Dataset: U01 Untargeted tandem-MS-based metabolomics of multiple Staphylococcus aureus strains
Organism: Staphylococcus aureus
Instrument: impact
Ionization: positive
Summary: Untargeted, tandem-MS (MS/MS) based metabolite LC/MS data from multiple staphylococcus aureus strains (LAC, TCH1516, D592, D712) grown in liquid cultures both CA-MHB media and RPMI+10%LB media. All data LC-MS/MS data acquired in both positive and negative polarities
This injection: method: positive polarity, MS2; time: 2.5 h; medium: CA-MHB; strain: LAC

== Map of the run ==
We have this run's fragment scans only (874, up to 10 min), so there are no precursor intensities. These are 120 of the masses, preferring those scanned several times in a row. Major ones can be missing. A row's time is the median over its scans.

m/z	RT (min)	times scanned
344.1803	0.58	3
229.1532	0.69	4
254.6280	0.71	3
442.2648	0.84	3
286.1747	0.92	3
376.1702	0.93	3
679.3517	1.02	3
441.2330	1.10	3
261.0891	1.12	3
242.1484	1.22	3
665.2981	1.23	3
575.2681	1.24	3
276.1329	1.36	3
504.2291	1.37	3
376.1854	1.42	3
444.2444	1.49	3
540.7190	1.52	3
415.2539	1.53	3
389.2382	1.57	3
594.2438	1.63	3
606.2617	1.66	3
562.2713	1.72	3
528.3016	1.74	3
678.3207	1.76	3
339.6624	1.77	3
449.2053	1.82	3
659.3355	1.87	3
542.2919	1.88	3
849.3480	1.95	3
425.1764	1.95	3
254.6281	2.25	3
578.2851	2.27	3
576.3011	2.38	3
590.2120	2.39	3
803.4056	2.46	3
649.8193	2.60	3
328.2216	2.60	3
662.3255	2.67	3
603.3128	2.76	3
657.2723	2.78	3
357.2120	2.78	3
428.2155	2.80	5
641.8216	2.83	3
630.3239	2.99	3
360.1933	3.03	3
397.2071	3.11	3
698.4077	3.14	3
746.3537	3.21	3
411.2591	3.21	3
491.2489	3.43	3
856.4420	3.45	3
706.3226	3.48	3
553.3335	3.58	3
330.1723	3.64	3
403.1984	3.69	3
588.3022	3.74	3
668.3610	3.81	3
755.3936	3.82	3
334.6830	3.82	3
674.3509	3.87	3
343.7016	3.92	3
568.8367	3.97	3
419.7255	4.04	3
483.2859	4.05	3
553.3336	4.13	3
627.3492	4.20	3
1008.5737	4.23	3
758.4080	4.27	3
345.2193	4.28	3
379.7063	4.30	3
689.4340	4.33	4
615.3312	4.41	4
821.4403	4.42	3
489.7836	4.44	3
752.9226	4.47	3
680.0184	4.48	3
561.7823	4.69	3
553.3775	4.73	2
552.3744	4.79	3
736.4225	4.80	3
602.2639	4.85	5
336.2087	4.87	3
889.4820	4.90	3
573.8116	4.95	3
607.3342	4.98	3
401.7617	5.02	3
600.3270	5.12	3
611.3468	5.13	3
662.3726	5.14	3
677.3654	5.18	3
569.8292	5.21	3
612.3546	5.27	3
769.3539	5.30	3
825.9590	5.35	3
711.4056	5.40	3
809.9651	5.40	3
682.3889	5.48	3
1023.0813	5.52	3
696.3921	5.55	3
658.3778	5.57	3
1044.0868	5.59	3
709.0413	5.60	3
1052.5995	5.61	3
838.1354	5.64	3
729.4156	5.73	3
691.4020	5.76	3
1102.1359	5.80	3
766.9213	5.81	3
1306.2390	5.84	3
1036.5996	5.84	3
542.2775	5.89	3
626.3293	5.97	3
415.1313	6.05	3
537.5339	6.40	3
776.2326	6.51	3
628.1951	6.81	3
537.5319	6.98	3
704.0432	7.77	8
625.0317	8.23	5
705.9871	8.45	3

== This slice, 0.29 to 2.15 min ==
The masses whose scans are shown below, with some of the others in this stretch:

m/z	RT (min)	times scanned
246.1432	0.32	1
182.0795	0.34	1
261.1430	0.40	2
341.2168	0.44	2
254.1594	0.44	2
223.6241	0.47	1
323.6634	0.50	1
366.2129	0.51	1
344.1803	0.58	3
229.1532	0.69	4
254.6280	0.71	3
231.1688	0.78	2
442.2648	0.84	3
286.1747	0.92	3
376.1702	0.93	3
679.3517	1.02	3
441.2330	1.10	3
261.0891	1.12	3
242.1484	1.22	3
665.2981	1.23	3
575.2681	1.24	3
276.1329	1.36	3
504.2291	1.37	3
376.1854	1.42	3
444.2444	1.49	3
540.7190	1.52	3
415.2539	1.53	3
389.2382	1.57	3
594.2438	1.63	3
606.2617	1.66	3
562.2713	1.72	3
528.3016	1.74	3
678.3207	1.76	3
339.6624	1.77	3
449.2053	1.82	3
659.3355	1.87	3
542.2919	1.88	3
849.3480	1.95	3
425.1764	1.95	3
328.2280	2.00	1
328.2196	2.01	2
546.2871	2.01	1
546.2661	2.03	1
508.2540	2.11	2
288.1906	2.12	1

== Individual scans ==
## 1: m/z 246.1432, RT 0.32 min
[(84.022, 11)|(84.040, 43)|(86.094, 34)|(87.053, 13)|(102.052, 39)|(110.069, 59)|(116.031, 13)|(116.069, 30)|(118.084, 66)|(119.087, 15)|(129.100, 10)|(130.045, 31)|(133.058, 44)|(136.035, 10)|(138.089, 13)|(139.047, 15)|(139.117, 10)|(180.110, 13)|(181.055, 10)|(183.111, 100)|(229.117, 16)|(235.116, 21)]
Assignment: Tentatively Pyroglutamylvaline, CC(C)C(NC(=O)C1CCC(=O)N1)C(=O)O or a related isomer (C10H16N2O4, [M+NH4]+). Much of the strong signal is not assigned to this ion.

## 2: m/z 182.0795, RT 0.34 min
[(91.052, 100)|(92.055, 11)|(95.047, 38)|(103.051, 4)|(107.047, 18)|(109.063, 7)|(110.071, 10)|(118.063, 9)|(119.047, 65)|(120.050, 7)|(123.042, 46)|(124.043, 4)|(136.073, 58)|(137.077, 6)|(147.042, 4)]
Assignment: Tentative composition C9H12NO3+. This scan alone may not settle the call. Much of the strong signal is not assigned to this ion.

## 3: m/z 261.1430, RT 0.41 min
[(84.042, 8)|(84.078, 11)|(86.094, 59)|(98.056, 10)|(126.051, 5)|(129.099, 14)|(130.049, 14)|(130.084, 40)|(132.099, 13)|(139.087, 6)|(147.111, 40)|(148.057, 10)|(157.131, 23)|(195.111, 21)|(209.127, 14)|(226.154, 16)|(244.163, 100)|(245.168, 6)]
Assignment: Composition C11H21N2O5+; not identified further. This scan alone may not settle the call.

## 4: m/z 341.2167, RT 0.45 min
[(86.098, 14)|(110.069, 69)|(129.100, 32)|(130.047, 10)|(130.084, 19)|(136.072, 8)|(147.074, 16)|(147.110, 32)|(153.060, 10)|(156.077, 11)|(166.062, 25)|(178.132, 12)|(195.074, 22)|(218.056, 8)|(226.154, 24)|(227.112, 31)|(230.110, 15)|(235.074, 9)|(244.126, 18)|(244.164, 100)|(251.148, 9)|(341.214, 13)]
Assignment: Likely prolylprolyllysine, NCCCCC(NC(=O)C1CCCN1C(=O)C1CCCN1)C(=O)O or a close isomer (C16H28N4O4, [M+H]+). Estimated probability 0.79.
Possible structures for C16H28N4O4 [M+H]+ (probability): prolylprolyllysine, NCCCCC(NC(=O)C1CCCN1C(=O)C1CCCN1)C(=O)O 43%; something else 57%
Peak formulas, by exact mass: 129.100 C6H13N2O+; 156.077 C6H10N3O2+; 178.132 C10H16N3+; 195.074 C9H11N2O3+; 226.154 C11H20N3O2+; 227.112 C9H15N4O3+; 244.126 C10H18N3O4+ (loss of C6H11N); 244.164 C11H22N3O3+ (loss of C5H7NO); 251.148 C12H19N4O2+ (loss of C4H10O2); 341.214 precursor

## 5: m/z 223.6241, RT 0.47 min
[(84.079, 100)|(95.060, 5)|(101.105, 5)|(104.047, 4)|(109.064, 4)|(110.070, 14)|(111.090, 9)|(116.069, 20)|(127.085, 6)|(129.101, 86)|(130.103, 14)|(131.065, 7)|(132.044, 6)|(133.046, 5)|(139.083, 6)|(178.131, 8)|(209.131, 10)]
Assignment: No annotation.

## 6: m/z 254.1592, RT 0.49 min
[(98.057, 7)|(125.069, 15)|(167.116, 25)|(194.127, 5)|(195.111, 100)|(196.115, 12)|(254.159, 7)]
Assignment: Tentatively Verpacamide A, NC(N)=NCCCC1NC(=O)C2CCCN2C1=O or a related isomer (C11H19N5O2, [M+H]+). Estimated probability 0.68. Likely class: Carboxylic acids and derivatives.
Peak formulas, by exact mass: 167.116 C9H15N2O+ (loss of C2H5N3O); 194.127 C10H16N3O+ (loss of CH4N2O); 195.111 C10H15N2O2+ (loss of CH5N3); 254.159 precursor

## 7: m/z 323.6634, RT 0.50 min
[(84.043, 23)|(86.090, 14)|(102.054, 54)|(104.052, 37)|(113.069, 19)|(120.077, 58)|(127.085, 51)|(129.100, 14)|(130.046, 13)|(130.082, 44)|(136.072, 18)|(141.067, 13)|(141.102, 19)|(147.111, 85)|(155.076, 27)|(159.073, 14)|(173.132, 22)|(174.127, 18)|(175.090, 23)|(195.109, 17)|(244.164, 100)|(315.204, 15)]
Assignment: By mass alone: 102.054 C4H8NO2+.

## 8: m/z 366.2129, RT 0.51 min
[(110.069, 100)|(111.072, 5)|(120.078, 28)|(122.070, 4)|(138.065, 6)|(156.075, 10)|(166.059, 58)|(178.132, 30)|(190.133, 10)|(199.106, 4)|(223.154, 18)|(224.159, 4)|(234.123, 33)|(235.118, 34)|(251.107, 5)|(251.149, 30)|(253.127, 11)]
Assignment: Ion C17H28N5O4+, likely [M+H]+ of C17H27N5O4; structure open. Estimated probability 1.00.
Possible structures for C17H27N5O4 [M+H]+ (probability): CC(C)CC(N)C(=O)NC(Cc1cnc[nH]1)C(=O)N1CCCC1C(=O)O 47%; CCC(C)C(N)C(=O)NC(Cc1cnc[nH]1)C(=O)N1CCCC1C(=O)O 11%; something else 42%
Peak formulas, by exact mass: 122.070 C6H8N3+; 138.065 C6H8N3O+; 156.075 C6H10N3O2+; 166.059 C7H8N3O2+; 178.132 C10H16N3+; 190.133 C11H16N3+; 199.106 C9H15N2O3+; 223.154 C11H19N4O+; 234.123 C12H16N3O2+; 235.118 C11H15N4O2+; 251.149 C12H19N4O2+; 253.127 C11H17N4O3+

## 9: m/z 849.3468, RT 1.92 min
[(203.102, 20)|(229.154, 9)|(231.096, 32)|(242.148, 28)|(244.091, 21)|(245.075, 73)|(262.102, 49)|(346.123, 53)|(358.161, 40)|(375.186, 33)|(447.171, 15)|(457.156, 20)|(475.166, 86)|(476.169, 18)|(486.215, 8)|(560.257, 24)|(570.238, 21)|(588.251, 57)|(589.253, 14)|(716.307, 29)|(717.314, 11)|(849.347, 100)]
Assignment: Tentative composition C33H53N8O18+. Estimated probability 0.67.
Peak formulas, by exact mass: 229.154 C11H21N2O3+; 242.148 C11H20N3O3+; 849.347 precursor

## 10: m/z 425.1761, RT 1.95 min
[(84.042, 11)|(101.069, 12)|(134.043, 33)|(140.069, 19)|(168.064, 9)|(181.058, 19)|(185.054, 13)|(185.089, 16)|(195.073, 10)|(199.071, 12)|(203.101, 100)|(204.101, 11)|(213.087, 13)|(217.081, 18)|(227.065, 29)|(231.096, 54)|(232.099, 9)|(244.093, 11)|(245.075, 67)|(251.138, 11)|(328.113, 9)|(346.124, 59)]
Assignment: Mass differences fit C12H20O10 to 101.069.

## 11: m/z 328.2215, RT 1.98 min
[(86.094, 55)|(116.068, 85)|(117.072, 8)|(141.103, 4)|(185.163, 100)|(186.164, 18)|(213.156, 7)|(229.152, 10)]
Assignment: Composition C16H30N3O4+; not identified further. This scan alone may not settle the call. Much of the strong signal is not assigned to this ion.

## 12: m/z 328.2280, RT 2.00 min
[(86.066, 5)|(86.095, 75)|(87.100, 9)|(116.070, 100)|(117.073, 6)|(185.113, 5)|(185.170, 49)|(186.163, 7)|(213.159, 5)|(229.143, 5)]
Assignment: By mass alone: 116.070 C5H10NO2+, 86.095 C5H12N+. Commonly read as 86.095 (leucine or isoleucine immonium), though other structures fit.

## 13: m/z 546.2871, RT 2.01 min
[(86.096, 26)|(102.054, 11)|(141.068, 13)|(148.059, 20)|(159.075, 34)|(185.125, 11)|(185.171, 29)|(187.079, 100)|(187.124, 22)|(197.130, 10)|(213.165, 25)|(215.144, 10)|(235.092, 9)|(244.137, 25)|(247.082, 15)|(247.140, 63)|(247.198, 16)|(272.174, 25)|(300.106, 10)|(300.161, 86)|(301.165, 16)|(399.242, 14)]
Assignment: By mass alone: 102.054 C4H8NO2+, 86.096 C5H12N+. Commonly read as 86.096 (leucine or isoleucine immonium), though other structures fit.

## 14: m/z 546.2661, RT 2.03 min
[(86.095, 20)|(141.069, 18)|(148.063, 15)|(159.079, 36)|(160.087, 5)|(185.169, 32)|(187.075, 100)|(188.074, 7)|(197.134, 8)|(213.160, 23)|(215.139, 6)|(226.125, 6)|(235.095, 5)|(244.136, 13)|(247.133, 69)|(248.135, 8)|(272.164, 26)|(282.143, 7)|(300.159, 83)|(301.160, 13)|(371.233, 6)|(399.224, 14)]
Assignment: By mass alone: 141.069 C11H9+, 86.095 C5H12N+. Commonly read as 86.095 (leucine or isoleucine immonium), though other structures fit.

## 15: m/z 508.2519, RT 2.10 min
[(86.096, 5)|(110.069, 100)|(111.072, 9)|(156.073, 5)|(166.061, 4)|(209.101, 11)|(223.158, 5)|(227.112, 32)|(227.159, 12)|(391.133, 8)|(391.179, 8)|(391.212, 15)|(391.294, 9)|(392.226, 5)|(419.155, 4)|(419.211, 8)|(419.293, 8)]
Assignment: Ion C22H34N7O7+, likely [M+H]+ of C22H33N7O7; structure open. Estimated probability 0.89.
Possible structures for C22H33N7O7 [M+H]+ (probability): CCC(C)C(NC(=O)CNC(=O)C1CCC(=O)N1)C(=O)NC(Cc1cnc[nH]1)C(=O)NC(C)C(=O)O (in silico) 21%; something else 79%
Peak formulas, by exact mass: 86.096 C5H12N+; 110.069 C5H8N3+; 166.061 C7H8N3O2+; 227.159 C9H19N6O+; 391.133 C16H19N6O6+; 419.155 C19H23N4O7+ (loss of C3H11N3)

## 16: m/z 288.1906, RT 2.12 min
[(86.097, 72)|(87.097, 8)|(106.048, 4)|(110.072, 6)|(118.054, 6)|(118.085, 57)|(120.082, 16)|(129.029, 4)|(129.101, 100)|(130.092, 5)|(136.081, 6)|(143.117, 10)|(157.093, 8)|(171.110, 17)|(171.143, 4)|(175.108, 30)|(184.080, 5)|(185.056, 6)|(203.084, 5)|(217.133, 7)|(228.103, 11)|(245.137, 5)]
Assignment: Ion C13H26N3O4+, likely [M+H]+ of C13H25N3O4; structure open. Estimated probability 0.90. Likely class: Polypeptides.
Possible structures for C13H25N3O4 [M+H]+ (probability): Ile-Gly-Val, CCC(C)C(N)C(=O)NCC(=O)NC(C(=O)O)C(C)C 13%; Leu-Gly-Val, CC(C)CC(N)C(=O)NCC(=O)NC(C(=O)O)C(C)C 11%; something else 76%
Peak formulas, by exact mass: 86.097 C5H12N+; 118.085 C5H12NO2+; 129.029 C4H5N2O3+; 129.101 C6H13N2O+; 143.117 C7H15N2O+; 175.108 C7H15N2O3+; 217.133 C13H17N2O+

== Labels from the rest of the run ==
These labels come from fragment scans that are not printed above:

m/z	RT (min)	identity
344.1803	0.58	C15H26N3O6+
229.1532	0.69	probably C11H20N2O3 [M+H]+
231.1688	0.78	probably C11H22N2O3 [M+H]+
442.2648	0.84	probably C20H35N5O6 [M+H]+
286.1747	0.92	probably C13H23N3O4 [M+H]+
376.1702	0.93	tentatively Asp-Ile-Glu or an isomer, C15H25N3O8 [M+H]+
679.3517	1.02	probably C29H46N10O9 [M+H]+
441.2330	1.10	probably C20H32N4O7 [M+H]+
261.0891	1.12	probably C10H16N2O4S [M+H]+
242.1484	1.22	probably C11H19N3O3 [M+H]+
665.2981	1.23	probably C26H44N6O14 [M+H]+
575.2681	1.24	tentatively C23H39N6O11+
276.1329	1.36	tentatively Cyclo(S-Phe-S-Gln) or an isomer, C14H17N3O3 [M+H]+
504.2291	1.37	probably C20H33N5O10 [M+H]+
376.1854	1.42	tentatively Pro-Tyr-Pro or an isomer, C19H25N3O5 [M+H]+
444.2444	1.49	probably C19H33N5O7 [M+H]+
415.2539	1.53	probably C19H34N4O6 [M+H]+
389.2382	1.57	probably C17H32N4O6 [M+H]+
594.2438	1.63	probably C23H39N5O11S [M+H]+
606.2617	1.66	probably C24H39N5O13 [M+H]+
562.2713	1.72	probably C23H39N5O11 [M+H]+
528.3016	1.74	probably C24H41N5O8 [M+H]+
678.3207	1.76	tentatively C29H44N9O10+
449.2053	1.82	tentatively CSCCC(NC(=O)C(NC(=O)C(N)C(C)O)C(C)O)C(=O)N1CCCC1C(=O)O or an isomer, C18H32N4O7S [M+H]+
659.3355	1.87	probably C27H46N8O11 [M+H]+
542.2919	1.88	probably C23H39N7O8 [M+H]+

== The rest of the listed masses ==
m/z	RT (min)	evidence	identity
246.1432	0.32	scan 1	tentatively Pyroglutamylvaline or an isomer, C10H16N2O4 [M+NH4]+ (the spectrum may be mixed)
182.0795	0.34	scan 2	tentatively C9H12NO3+ (the spectrum may be mixed)
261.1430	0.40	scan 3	probably C11H21N2O5+
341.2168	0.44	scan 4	likely prolylprolyllysine or an isomer, C16H28N4O4 [M+H]+
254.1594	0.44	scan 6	tentatively Verpacamide A or an isomer, C11H19N5O2 [M+H]+
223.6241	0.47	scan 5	unknown
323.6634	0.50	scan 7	unknown
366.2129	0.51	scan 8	probably C17H27N5O4 [M+H]+
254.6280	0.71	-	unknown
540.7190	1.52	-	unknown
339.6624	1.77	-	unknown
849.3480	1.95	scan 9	tentatively C33H53N8O18+
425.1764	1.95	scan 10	unknown
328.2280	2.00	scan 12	unknown
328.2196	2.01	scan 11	probably C16H30N3O4+ (the spectrum may be mixed)
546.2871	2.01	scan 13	unknown
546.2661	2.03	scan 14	unknown
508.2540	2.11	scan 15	probably C22H33N7O7 [M+H]+
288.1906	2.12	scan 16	probably C13H25N3O4 [M+H]+